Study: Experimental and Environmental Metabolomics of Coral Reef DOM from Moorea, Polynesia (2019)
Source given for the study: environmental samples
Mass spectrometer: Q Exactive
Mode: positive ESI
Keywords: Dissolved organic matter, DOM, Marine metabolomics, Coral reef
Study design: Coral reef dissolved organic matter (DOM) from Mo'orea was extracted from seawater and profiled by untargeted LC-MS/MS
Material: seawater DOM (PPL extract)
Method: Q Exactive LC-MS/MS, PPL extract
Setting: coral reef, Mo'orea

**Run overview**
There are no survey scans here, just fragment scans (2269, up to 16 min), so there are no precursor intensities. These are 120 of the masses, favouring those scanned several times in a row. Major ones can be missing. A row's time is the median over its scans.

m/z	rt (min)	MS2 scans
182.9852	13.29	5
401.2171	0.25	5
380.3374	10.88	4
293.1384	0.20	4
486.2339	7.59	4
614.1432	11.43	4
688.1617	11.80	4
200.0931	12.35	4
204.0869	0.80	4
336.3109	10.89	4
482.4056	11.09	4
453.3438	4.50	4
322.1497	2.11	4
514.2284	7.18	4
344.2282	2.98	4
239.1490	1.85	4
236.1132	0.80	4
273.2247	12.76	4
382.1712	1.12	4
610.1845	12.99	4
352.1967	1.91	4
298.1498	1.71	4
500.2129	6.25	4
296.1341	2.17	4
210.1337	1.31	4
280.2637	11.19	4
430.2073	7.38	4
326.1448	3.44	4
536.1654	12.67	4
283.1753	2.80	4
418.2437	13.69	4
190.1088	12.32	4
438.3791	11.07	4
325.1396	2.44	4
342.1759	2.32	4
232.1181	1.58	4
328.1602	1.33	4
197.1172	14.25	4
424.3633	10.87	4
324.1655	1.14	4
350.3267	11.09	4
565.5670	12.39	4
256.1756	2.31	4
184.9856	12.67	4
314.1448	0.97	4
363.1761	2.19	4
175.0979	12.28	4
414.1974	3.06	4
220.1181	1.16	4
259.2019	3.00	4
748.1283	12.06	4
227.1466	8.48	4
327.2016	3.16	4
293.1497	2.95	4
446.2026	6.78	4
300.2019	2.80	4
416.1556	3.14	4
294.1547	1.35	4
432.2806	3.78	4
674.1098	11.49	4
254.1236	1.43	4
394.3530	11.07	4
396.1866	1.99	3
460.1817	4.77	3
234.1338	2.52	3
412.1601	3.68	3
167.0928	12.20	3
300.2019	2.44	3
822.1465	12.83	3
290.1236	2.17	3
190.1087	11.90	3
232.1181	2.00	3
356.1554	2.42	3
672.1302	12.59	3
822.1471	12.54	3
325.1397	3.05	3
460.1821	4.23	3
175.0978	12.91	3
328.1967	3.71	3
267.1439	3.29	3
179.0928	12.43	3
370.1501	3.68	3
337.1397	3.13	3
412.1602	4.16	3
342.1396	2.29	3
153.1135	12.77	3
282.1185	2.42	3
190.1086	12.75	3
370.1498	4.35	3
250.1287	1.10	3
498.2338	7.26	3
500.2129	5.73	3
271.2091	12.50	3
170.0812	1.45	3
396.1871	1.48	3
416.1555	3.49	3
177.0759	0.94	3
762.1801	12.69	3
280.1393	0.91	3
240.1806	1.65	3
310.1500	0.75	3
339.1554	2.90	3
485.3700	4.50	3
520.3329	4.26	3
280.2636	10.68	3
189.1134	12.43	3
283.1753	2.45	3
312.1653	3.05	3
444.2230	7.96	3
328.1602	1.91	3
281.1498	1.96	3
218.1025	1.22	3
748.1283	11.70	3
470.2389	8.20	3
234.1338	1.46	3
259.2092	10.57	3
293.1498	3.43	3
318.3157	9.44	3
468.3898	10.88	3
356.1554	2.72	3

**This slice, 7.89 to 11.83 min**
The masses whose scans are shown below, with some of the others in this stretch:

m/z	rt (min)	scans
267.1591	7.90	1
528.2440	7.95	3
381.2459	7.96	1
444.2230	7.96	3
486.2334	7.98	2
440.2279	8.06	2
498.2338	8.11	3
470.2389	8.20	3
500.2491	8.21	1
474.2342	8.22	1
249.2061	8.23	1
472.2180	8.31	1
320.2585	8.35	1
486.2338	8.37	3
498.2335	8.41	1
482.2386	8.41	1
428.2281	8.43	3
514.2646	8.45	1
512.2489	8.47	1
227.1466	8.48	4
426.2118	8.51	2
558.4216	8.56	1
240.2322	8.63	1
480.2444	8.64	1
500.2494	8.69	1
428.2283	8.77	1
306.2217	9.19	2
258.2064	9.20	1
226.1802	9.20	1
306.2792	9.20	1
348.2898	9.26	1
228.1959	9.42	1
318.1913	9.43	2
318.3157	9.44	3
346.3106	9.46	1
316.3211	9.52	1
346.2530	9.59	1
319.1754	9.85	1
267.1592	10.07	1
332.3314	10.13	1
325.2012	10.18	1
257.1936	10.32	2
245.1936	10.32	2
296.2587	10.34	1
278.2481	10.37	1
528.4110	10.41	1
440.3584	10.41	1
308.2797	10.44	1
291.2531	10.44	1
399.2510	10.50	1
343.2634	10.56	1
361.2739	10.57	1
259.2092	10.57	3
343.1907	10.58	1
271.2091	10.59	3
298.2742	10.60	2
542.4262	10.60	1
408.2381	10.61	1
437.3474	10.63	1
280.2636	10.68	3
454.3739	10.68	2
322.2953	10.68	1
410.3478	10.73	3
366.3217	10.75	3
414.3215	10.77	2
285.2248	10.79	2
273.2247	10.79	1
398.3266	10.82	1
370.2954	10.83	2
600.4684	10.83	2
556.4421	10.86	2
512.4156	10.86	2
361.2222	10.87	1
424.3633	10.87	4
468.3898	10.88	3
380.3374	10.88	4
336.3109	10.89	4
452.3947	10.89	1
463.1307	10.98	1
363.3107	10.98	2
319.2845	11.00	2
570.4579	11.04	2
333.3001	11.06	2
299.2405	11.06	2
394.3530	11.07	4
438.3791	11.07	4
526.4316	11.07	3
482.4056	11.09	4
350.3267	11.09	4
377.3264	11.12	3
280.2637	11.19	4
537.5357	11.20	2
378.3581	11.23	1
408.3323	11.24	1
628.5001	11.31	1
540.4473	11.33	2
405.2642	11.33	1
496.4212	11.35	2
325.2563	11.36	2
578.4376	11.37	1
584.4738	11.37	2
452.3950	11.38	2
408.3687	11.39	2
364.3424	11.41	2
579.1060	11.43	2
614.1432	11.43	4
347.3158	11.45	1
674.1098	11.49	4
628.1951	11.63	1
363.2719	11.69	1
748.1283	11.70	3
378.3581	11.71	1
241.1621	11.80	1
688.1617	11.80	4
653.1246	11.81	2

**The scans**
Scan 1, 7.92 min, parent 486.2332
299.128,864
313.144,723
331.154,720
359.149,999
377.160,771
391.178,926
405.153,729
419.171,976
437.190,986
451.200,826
Ion formula C23H36NO10+; adduct and structure open.

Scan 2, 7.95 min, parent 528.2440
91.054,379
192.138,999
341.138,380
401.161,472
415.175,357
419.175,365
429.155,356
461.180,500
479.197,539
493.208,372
Ion formula probably C25H38NO11+. A better scan would help confirm this. (p = 0.74).
Assigned peaks:
- 91.054 C7H7+
- 192.138 C12H18NO+
- 415.175 C23H27O7+
- 429.155 C23H25O8+
- 461.180 C24H29O9+
- 493.208 C25H33O10+ (H2O + NH3 lost)

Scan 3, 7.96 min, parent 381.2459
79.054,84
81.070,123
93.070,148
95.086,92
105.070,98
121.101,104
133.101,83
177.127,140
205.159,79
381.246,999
Tentative formulas, best first: C22H37O3S+ 0.55. Assuming C22H37O3S+: peaks explained: 205.159 C14H21O+, 177.127 C12H17O+, 133.101 C10H13+, 121.101 C9H13+, 105.070 C8H9+, 95.086 C7H11+, 93.070 C7H9+, 81.070 C6H9+, 79.054 C6H7+.

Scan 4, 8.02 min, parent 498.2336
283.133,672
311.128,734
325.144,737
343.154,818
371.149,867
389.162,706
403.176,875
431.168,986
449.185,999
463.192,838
Likely formula C24H32O10 ([M+NH4]+, ion C24H36NO10+).

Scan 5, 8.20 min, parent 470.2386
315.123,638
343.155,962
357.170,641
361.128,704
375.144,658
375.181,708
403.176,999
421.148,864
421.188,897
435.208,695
Ion formula C23H36NO9+; adduct and structure open.

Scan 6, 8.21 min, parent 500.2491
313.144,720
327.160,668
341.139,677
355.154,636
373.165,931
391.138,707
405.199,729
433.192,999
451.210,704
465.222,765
Ion formula probably C24H38NO10+. Some main peaks are unassigned, so the spectrum may be mixed.

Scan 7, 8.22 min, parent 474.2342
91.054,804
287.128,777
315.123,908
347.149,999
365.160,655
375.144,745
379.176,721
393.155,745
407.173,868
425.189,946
Ion formula probably C22H36NO10+.

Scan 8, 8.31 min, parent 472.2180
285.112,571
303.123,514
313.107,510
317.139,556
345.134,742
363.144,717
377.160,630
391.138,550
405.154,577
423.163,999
Likely formula C22H30O10 ([M+NH4]+, ion C22H34NO10+). (p = 0.97).
Assigned peaks:
- 345.134 C19H21O6+
- 363.144 C19H23O7+
- 377.160 C20H25O7+
- 391.138 C20H23O8+
- 405.154 C21H25O8+

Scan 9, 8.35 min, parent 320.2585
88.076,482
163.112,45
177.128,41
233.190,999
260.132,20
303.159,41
Tentative formulas, best first: C20H34NO2+ 0.68. Assuming C20H34NO2+: peaks explained: 233.190 C16H25O+, 177.128 C12H17O+, 163.112 C11H15O+, 88.076 C4H10NO+.

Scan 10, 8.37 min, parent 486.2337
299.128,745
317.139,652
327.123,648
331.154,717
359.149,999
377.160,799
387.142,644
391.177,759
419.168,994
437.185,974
Likely formula C23H32O10 ([M+NH4]+, ion C23H36NO10+).

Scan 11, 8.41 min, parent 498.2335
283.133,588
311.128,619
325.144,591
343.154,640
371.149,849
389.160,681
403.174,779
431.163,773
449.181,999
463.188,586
Ion formula probably C24H36NO10+. (p = 0.89).
Assigned peaks:
- 371.149 C21H23O6+
- 389.160 C21H25O7+
- 403.174 C22H27O7+
- 449.181 C23H29O9+

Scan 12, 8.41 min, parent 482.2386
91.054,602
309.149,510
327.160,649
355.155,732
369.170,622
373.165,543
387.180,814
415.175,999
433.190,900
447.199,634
Ion formula C24H36NO9+; adduct and structure open. A better scan would help confirm this. (p = 0.98).
Assigned peaks:
- 91.054 C7H7+
- 355.155 C21H23O5+
- 369.170 C22H25O5+
- 373.165 C21H25O6+
- 387.180 C22H27O6+
- 415.175 C23H27O7+

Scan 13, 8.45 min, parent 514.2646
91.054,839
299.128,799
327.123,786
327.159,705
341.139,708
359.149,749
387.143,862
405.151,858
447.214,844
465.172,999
Ion formula C25H40NO10+; adduct and structure open. A better scan would help confirm this. Some main peaks are unassigned, so the spectrum may be mixed.

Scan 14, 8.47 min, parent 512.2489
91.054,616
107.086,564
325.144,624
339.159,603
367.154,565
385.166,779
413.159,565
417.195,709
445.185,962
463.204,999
Likely formula C25H34O10 ([M+NH4]+, ion C25H38NO10+). (p = 0.95).
Assigned peaks:
- 91.054 C7H7+
- 107.086 C8H11+
- 367.154 C22H23O5+
- 385.166 C22H25O6+
- 413.159 C23H25O7+
- 445.185 C24H29O8+

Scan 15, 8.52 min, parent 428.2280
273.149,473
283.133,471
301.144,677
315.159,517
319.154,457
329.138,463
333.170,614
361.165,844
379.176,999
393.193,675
Likely formula C21H30O8 ([M+NH4]+, ion C21H34NO8+). (p = 0.99).
Assigned peaks:
- 283.133 C18H19O3+
- 301.144 C18H21O4+
- 315.159 C19H23O4+
- 319.154 C18H23O5+
- 329.138 C19H21O5+
- 333.170 C19H25O5+
- 361.165 C20H25O6+
- 379.176 C20H27O7+

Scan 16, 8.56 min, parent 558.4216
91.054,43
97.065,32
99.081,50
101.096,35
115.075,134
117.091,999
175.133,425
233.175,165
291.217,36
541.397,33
[M+NH4]+ of C27H56O10; best candidate, uncertain: PPG (9), CC(O)COC(C)COC(C)COC(C)COC(C)COC(C)COC(C)COC(C)COC(C)CO. (p = 0.65).
Structure candidates for C27H56O10 [M+NH4]+, most likely first:
- PPG (9), CC(O)COC(C)COC(C)COC(C)COC(C)COC(C)COC(C)COC(C)COC(C)CO (0.65)
- something else (0.35)
Assigned peaks:
- 91.054 C7H7+
- 99.081 C6H11O+
- 115.075 C6H11O2+
- 117.091 C6H13O2+
- 175.133 C9H19O3+
- 233.175 C12H25O4+

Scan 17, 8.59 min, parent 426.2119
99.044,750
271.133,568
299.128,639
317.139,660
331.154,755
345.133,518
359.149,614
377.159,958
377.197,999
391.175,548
Likely formula C21H28O8 ([M+NH4]+, ion C21H32NO8+). (p = 0.96).
Assigned peaks:
- 99.044 C5H7O2+
- 299.128 C18H19O4+
- 317.139 C18H21O5+
- 331.154 C19H23O5+
- 345.133 C19H21O6+
- 359.149 C20H23O6+
- 377.159 C20H25O7+
- 391.175 C21H27O7+ (H2O + NH3 lost)

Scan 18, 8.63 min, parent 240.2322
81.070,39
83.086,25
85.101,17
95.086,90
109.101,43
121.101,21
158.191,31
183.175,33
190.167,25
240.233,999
Ion formula C15H30NO+; adduct and structure open. (p = 1.00).
Assigned peaks:
- 81.070 C6H9+
- 83.086 C6H11+
- 85.101 C6H13+
- 95.086 C7H11+
- 109.101 C8H13+
- 121.101 C9H13+
- 158.191 C10H24N+ (C5H6O lost)
- 183.175 C12H23O+ (C3H7N lost)
- 240.233 C15H30NO+ precursor

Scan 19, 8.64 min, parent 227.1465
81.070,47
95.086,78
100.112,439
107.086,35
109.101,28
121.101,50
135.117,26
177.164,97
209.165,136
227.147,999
Ion formula C13H23OS+; adduct and structure open. A better scan would help confirm this.

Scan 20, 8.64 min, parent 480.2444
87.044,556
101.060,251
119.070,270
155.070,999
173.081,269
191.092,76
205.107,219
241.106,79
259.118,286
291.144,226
Likely formula C21H34O11 ([M+NH4]+, ion C21H38NO11+). (p = 0.94).
Assigned peaks:
- 87.044 C4H7O2+
- 101.060 C5H9O2+
- 119.070 C5H11O3+
- 155.070 C8H11O3+
- 173.081 C8H13O4+
- 191.092 C8H15O5+
- 205.107 C9H17O5+
- 259.118 C12H19O6+
- 291.144 C13H23O7+

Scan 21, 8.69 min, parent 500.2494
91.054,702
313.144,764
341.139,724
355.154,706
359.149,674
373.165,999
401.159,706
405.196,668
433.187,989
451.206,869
Ion formula probably C24H38NO10+.

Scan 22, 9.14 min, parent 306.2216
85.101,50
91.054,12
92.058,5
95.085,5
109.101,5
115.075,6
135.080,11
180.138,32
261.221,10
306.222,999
Fragments with one fitting formula: 115.075 C6H11O2+, 109.101 C8H13+, 95.085 C7H11+, 91.054 C7H7+, 85.101 C6H13+. Commonly read as 91.054 (benzyl or tropylium), though other structures fit.

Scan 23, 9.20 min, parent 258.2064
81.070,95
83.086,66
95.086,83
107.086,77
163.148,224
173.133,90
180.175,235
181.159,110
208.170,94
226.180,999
Ion formula C14H28NO3+; adduct and structure open. (p = 1.00).
Assigned peaks:
- 81.070 C6H9+
- 83.086 C6H11+
- 95.086 C7H11+
- 107.086 C8H11+
- 163.148 C12H19+
- 173.133 C13H17+
- 180.175 C12H22N+ (C2H6O3 lost)
- 181.159 C12H21O+ (C2H7NO2 lost)
- 208.170 C13H22NO+
- 226.180 C13H24NO2+ (CH4O lost)

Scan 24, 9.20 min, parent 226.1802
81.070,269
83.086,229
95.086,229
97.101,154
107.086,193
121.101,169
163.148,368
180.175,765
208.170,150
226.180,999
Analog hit: Brassylic acid | O=C(O)CCCCCCCCCCCC(=O)O | [M+H-H2O]+ | delta -0.9840 | +HN -O. Ion formula C13H24NO2+. Likely change: O replaced by NH (such as acid to amide). Treat the relationship as a lead only.
Assigned peaks:
- 81.070 C6H9+
- 83.086 C6H11+
- 95.086 C7H11+
- 97.101 C7H13+
- 107.086 C8H11+
- 121.101 C9H13+
- 163.148 C12H19+ (CH5NO2 lost)
- 180.175 C12H22N+ (CH2O2 lost)
- 208.170 C13H22NO+ (H2O lost)
- 226.180 C13H24NO2+ precursor

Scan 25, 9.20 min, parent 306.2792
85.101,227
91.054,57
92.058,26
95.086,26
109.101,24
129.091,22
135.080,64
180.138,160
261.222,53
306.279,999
Likely formula C20H35NO ([M+H]+, ion C20H36NO+). (p = 0.78).
Assigned peaks:
- 85.101 C6H13+
- 91.054 C7H7+
- 95.086 C7H11+
- 109.101 C8H13+
- 135.080 C9H11O+
- 180.138 C11H18NO+
- 261.222 C18H29O+ (C2H7N lost)
- 306.279 C20H36NO+ precursor

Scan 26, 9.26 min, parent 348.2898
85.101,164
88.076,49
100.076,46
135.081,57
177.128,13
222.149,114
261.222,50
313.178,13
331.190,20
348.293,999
Tentative formulas, best first: C22H38NO2+ 0.71. The first would be C22H37NO2 as [M+H]+. Assuming C22H38NO2+: peaks explained: 261.222 C18H29O+, 222.149 C13H20NO2+, 177.128 C12H17O+, 135.081 C9H11O+, 100.076 C5H10NO+, 88.076 C4H10NO+, 85.101 C6H13+.

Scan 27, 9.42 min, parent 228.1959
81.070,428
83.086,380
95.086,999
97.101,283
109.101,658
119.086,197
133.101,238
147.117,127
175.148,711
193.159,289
Ion formula C13H26NO2+; adduct and structure open. (p = 1.00).
Assigned peaks:
- 81.070 C6H9+
- 83.086 C6H11+
- 95.086 C7H11+
- 97.101 C7H13+
- 109.101 C8H13+
- 119.086 C9H11+
- 133.101 C10H13+
- 147.117 C11H15+
- 175.148 C13H19+ (2 H2O + NH3 lost)
- 193.159 C13H21O+ (H2O + NH3 lost)

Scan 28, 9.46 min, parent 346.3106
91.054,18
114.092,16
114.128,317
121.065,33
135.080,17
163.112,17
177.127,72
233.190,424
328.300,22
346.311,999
Likely formula C23H39NO ([M+H]+, ion C23H40NO+). (p = 0.74).
Assigned peaks:
- 91.054 C7H7+
- 114.128 C7H16N+
- 121.065 C8H9O+
- 177.127 C12H17O+
- 233.190 C16H25O+
- 328.300 C23H38N+ (H2O lost)
- 346.311 C23H40NO+ precursor

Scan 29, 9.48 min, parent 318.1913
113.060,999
Likely formula C15H24O6 ([M+NH4]+, ion C15H28NO6+). (p = 0.89).
Structure candidates for C15H24O6 [M+NH4]+, most likely first:
- 2-[2-(2-prop-2-enoyloxypropoxy)propoxy]propyl prop-2-enoate, C=CC(=O)OCC(C)OCC(C)OCC(C)OC(=O)C=C (0.09)
- C=C(C)C(=O)OCCOCCCOCCOC(=O)C(=C)C (0.04)
- something else (0.87)
Assigned peaks:
- 113.060 C6H9O2+

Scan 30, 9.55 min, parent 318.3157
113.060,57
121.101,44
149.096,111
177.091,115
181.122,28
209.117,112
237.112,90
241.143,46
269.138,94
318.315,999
Fragments with one fitting formula: 121.101 C9H13+, 113.060 C6H9O2+.

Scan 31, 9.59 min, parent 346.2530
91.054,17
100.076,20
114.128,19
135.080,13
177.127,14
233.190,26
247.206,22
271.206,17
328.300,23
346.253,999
Fragments with one fitting formula: 135.080 C9H11O+, 114.128 C7H16N+, 100.076 C5H10NO+, 91.054 C7H7+. Commonly read as 91.054 (benzyl or tropylium), though other structures fit.

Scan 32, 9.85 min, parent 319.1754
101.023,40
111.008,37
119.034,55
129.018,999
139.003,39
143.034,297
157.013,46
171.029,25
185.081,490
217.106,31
Likely formula C15H26O7 ([M+H]+, ion C15H27O7+). (p = 1.00). Likely class: Carboxylic acids and derivatives.
Structure candidates for C15H26O7 [M+H]+, most likely first:
- CCCCOC(=O)CC(O)(CC(=O)OCCCC)C(=O)OC (in silico) (0.12)
- CCCCOC(=O)CC(O)(CC(=O)OC)C(=O)OCCCC (in silico) (0.07)
- CCCCOC(CC(=O)OC)(CC(=O)OCCC)C(=O)OC (0.03)
- something else (0.78)
Assigned peaks:
- 101.023 C4H5O3+
- 119.034 C4H7O4+
- 129.018 C5H5O4+
- 143.034 C6H7O4+
- 157.013 C6H5O5+
- 185.081 C9H13O4+

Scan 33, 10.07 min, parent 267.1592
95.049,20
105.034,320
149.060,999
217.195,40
Ion formula C15H23O4+; adduct and structure open. (p = 1.00).
Assigned peaks:
- 105.034 C7H5O+
- 149.060 C9H9O2+

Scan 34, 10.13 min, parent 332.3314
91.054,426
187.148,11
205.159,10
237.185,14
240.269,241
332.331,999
Ion formula C23H42N+; adduct and structure open. (p = 1.00).
Assigned peaks:
- 91.054 C7H7+
- 240.269 C16H34N+ (C7H8 lost)
- 332.331 C23H42N+ precursor

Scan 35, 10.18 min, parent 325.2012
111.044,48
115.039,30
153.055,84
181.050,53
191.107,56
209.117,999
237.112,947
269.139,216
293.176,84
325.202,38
Ion formula probably C18H29O5+. (p = 0.84).
Assigned peaks:
- 111.044 C6H7O2+
- 153.055 C8H9O3+
- 181.050 C9H9O4+
- 191.107 C12H15O2+
- 209.117 C12H17O3+
- 237.112 C13H17O4+ (C5H12O lost)
- 269.139 C14H21O5+ (C4H8 lost)
- 293.176 C17H25O4+ (CH4O lost)
- 325.202 C18H29O5+ precursor

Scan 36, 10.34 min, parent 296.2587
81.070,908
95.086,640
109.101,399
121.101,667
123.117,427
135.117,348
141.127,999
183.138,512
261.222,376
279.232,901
Ion formula C18H34NO2+; adduct and structure open. (p = 1.00).
Assigned peaks:
- 81.070 C6H9+
- 95.086 C7H11+
- 109.101 C8H13+
- 121.101 C9H13+
- 123.117 C9H15+
- 135.117 C10H15+
- 141.127 C9H17O+
- 183.138 C11H19O2+
- 261.222 C18H29O+ (H2O + NH3 lost)
- 279.232 C18H31O2+ (NH3 lost)

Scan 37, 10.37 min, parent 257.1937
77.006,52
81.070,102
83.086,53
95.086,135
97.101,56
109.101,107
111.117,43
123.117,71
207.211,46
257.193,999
Likely formula C15H28OS ([M+H]+, ion C15H29OS+). (p = 0.90).
Assigned peaks:
- 77.006 C2H5OS+
- 81.070 C6H9+
- 83.086 C6H11+
- 95.086 C7H11+
- 97.101 C7H13+
- 109.101 C8H13+
- 111.117 C8H15+
- 123.117 C9H15+
- 207.211 C15H27+ (H2OS lost)
- 257.193 C15H29OS+ precursor

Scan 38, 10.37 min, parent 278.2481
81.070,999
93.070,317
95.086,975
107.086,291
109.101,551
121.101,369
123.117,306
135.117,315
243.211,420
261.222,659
Ion formula C18H32NO+; adduct and structure open. (p = 0.96).
Assigned peaks:
- 81.070 C6H9+
- 93.070 C7H9+
- 95.086 C7H11+
- 107.086 C8H11+
- 109.101 C8H13+
- 121.101 C9H13+
- 123.117 C9H15+
- 135.117 C10H15+
- 243.211 C18H27+ (H2O + NH3 lost)
- 261.222 C18H29O+ (NH3 lost)

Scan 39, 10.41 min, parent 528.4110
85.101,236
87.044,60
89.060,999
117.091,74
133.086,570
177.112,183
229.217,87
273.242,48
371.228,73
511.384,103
Likely formula C26H54O9 ([M+NH4]+, ion C26H58NO9+). (p = 0.99).
Structure candidates for C26H54O9 [M+NH4]+, most likely first:
- CCCCCCCCCCOCCOCCOCCOCCOCCOCCOCCOCCO (0.46)
- CC(C)CCCCCCCOCCOCCOCCOCCOCCOCCOCCOCCO (0.05)
- something else (0.49)
Assigned peaks:
- 85.101 C6H13+
- 87.044 C4H7O2+
- 89.060 C4H9O2+
- 117.091 C6H13O2+
- 133.086 C6H13O3+
- 177.112 C8H17O4+
- 229.217 C14H29O2+
- 273.242 C16H33O3+
- 371.228 C16H35O9+
- 511.384 C26H55O9+ (NH3 lost)

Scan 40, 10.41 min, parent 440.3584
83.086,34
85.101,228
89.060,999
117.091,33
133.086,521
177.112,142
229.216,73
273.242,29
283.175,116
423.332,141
Likely formula C22H46O7 ([M+NH4]+, ion C22H50NO7+). (p = 1.00). Likely class: Organooxygen compounds.
Structure candidates for C22H46O7 [M+NH4]+, most likely first:
- CCCCCCCCCCOCCOCCOCCOCCOCCOCCO (0.45)
- CC(C)CCCCCCCOCCOCCOCCOCCOCCOCCO (0.06)
- something else (0.49)
Assigned peaks:
- 85.101 C6H13+
- 89.060 C4H9O2+
- 133.086 C6H13O3+
- 177.112 C8H17O4+
- 229.216 C14H29O2+
- 283.175 C12H27O7+
- 423.332 C22H47O7+ (NH3 lost)

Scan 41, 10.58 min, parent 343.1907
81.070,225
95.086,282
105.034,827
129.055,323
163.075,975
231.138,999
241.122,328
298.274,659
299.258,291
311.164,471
Ion formula probably C21H27O4+. (p = 0.89).
Assigned peaks:
- 81.070 C6H9+
- 95.086 C7H11+
- 105.034 C7H5O+
- 129.055 C6H9O3+
- 163.075 C10H11O2+
- 231.138 C15H19O2+
- 241.122 C16H17O2+
- 311.164 C20H23O3+ (CH4O lost)

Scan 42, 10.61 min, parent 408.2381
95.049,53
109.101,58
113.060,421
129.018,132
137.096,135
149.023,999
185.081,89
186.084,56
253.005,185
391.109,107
Tentative formulas, best first: C22H34NO6+ 0.32. Fragments with one fitting formula: 137.096 C9H13O+, 129.018 C5H5O4+, 113.060 C6H9O2+, 109.101 C8H13+, 95.049 C6H7O+.

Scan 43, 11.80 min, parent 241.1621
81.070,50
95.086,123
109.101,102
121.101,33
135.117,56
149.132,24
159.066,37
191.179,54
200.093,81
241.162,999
Likely formula C14H24OS ([M+H]+, ion C14H25OS+). A better scan would help confirm this. (p = 0.81).
Assigned peaks:
- 81.070 C6H9+
- 95.086 C7H11+
- 109.101 C8H13+
- 121.101 C9H13+
- 135.117 C10H15+
- 149.132 C11H17+ (C3H8OS lost)
- 191.179 C14H23+ (H2OS lost)
- 241.162 C14H25OS+ precursor

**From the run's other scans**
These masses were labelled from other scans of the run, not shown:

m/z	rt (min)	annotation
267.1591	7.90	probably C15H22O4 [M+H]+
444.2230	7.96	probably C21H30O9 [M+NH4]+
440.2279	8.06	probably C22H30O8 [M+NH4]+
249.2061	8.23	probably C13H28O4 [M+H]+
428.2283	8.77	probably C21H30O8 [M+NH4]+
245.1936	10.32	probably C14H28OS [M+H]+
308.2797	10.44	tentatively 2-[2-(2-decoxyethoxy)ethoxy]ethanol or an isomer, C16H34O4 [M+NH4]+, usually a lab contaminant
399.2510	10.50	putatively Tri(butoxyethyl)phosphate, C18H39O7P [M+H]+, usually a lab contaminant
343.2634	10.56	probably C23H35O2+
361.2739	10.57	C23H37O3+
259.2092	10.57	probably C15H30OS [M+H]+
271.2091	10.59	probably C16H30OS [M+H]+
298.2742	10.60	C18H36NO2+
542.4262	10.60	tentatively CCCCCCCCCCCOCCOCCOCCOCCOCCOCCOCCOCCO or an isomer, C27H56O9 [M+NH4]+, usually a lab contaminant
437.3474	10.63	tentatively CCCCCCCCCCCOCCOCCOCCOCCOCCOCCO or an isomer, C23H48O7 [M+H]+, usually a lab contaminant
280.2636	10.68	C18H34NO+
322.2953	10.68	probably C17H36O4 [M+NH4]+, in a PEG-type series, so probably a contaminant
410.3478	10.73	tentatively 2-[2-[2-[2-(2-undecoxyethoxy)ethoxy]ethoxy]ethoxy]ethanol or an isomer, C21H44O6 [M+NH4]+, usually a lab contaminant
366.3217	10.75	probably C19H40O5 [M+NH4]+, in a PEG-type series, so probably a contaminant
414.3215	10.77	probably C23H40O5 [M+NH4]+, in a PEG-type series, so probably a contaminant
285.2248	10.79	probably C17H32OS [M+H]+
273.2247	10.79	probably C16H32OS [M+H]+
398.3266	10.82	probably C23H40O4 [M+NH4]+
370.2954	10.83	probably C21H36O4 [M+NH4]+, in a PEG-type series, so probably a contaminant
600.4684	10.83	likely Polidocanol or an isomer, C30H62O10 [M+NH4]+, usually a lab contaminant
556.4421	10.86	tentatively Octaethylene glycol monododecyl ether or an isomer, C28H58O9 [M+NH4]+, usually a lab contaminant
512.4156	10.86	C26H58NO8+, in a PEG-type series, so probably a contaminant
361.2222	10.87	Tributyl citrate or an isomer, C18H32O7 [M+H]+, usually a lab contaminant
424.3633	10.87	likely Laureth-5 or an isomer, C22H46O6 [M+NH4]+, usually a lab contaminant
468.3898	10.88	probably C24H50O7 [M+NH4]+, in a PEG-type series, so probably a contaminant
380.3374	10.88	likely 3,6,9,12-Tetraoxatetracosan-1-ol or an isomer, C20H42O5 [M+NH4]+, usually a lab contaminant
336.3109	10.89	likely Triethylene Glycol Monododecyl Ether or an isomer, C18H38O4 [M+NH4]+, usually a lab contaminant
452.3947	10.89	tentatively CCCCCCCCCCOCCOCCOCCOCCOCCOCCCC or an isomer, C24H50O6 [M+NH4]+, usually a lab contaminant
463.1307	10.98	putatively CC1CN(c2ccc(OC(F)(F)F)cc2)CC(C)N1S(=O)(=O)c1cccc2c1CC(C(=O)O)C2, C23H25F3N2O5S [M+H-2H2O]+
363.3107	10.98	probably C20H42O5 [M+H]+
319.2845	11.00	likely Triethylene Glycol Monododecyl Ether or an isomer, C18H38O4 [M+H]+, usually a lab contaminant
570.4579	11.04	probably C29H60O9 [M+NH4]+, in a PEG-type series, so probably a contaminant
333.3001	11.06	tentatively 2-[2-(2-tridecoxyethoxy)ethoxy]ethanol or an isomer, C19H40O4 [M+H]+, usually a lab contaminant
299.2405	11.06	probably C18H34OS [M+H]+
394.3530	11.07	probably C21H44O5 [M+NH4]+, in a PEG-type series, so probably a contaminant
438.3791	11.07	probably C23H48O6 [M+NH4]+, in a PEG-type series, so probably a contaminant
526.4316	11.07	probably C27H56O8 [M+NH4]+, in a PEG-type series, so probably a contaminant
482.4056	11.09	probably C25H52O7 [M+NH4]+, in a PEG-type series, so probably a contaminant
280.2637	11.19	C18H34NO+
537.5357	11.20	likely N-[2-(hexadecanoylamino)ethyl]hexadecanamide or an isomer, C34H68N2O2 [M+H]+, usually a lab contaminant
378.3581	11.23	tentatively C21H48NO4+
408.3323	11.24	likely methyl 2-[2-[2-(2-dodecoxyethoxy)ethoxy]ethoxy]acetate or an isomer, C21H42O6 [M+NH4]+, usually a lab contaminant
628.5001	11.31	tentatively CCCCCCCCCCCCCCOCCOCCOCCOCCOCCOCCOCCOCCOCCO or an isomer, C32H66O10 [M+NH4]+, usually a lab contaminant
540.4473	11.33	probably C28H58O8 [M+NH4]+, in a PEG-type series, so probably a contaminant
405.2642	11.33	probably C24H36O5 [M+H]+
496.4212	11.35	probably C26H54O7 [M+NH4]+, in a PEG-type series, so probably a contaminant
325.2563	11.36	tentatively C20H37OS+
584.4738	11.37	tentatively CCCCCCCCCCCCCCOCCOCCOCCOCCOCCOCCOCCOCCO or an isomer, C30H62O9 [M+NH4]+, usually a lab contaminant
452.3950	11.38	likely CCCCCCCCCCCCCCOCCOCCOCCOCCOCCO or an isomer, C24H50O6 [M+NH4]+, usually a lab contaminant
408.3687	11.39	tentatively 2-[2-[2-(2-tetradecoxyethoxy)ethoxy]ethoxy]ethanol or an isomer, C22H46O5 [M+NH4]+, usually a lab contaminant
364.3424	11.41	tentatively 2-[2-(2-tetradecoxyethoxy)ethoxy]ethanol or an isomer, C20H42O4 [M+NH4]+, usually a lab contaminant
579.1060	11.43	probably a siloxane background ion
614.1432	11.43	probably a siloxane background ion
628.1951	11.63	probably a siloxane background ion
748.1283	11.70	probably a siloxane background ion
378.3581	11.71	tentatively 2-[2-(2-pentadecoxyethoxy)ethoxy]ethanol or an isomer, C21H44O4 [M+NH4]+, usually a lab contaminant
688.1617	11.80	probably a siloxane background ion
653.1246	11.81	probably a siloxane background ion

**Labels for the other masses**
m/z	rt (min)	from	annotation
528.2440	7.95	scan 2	tentatively C25H38NO11+
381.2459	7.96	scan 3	unknown
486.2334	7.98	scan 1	probably C23H36NO10+
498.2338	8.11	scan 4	probably C24H32O10 [M+NH4]+
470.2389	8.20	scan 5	probably C23H36NO9+
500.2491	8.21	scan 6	tentatively C24H38NO10+ (the spectrum may be mixed)
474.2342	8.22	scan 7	tentatively C22H36NO10+
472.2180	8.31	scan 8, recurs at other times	probably C22H30O10 [M+NH4]+ (perhaps background, or a peak's tail)
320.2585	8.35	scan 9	unknown
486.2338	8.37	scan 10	probably C23H32O10 [M+NH4]+
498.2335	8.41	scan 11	tentatively C24H36NO10+
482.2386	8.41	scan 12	probably C24H36NO9+
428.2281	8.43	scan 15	probably C21H30O8 [M+NH4]+
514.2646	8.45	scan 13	probably C25H40NO10+ (the spectrum may be mixed)
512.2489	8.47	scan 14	probably C25H34O10 [M+NH4]+
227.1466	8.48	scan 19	probably C13H23OS+
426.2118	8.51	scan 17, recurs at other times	probably C21H28O8 [M+NH4]+ (perhaps background, or a peak's tail)
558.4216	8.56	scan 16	tentatively PPG (9), C27H56O10 [M+NH4]+, usually a lab contaminant
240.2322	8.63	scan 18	C15H30NO+
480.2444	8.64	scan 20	probably C21H34O11 [M+NH4]+
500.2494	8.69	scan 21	tentatively C24H38NO10+
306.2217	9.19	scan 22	unknown
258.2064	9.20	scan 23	C14H28NO3+
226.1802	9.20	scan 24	C13H24NO2+
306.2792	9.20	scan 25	probably C20H35NO [M+H]+
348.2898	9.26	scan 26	unknown
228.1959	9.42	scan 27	C13H26NO2+
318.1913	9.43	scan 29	probably C15H24O6 [M+NH4]+
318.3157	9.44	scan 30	unknown
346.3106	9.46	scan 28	probably C23H39NO [M+H]+
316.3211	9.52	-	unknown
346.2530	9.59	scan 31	unknown
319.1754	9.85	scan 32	probably C15H26O7 [M+H]+
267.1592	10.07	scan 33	C15H23O4+
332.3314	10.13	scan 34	C23H42N+
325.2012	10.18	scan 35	tentatively C18H29O5+
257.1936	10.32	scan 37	probably C15H28OS [M+H]+
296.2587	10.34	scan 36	C18H34NO2+
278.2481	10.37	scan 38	C18H32NO+
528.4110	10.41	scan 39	probably C26H54O9 [M+NH4]+, in a PEG-type series, so probably a contaminant
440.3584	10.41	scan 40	probably C22H46O7 [M+NH4]+, in a PEG-type series, so probably a contaminant
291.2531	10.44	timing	probably [M+H]+ of the molecule that gives 308.2797 (tentatively 2-[2-(2-decoxyethoxy)ethoxy]ethanol or an isomer), usually a lab contaminant
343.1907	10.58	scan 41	tentatively C21H27O4+
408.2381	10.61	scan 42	unknown
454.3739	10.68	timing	probably [M+NH4]+ of the molecule that gives 437.3474 (tentatively CCCCCCCCCCCOCCOCCOCCOCCOCCOCCO or an isomer), usually a lab contaminant
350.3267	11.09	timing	probably [M+NH4]+ of the molecule that gives 333.3001 (tentatively 2-[2-(2-tridecoxyethoxy)ethoxy]ethanol or an isomer), usually a lab contaminant
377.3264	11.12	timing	probably [M+H]+ of the molecule that gives 394.3530 (C21H44O5), in a PEG-type series, so probably a contaminant
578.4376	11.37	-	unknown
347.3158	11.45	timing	probably [M+H]+ of the molecule that gives 364.3424 (tentatively 2-[2-(2-tetradecoxyethoxy)ethoxy]ethanol or an isomer), usually a lab contaminant
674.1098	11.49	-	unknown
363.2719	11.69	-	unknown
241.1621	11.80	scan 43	probably C14H24OS [M+H]+

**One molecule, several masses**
- At 10.44 min, 2 masses probably come from one molecule, tentatively 2-[2-(2-decoxyethoxy)ethoxy]ethanol or an isomer (C16H34O4), usually a lab contaminant: 308.2797 [M+NH4]+ and 291.2531 [M+H]+.
- At 10.63 min, 2 masses probably come from one molecule, tentatively CCCCCCCCCCCOCCOCCOCCOCCOCCOCCO or an isomer (C23H48O7), usually a lab contaminant: 437.3474 [M+H]+ and 454.3739 [M+NH4]+.
- At 11.06 min, 2 masses probably come from one molecule, tentatively 2-[2-(2-tridecoxyethoxy)ethoxy]ethanol or an isomer (C19H40O4), usually a lab contaminant: 333.3001 [M+H]+ and 350.3267 [M+NH4]+.
- At 11.07 min, 2 masses probably come from one molecule, C21H44O5, in a PEG-type series, so probably a contaminant: 394.3530 [M+NH4]+ and 377.3264 [M+H]+.
- At 11.41 min, 2 masses probably come from one molecule, tentatively 2-[2-(2-tetradecoxyethoxy)ethoxy]ethanol or an isomer (C20H42O4), usually a lab contaminant: 364.3424 [M+NH4]+ and 347.3158 [M+H]+.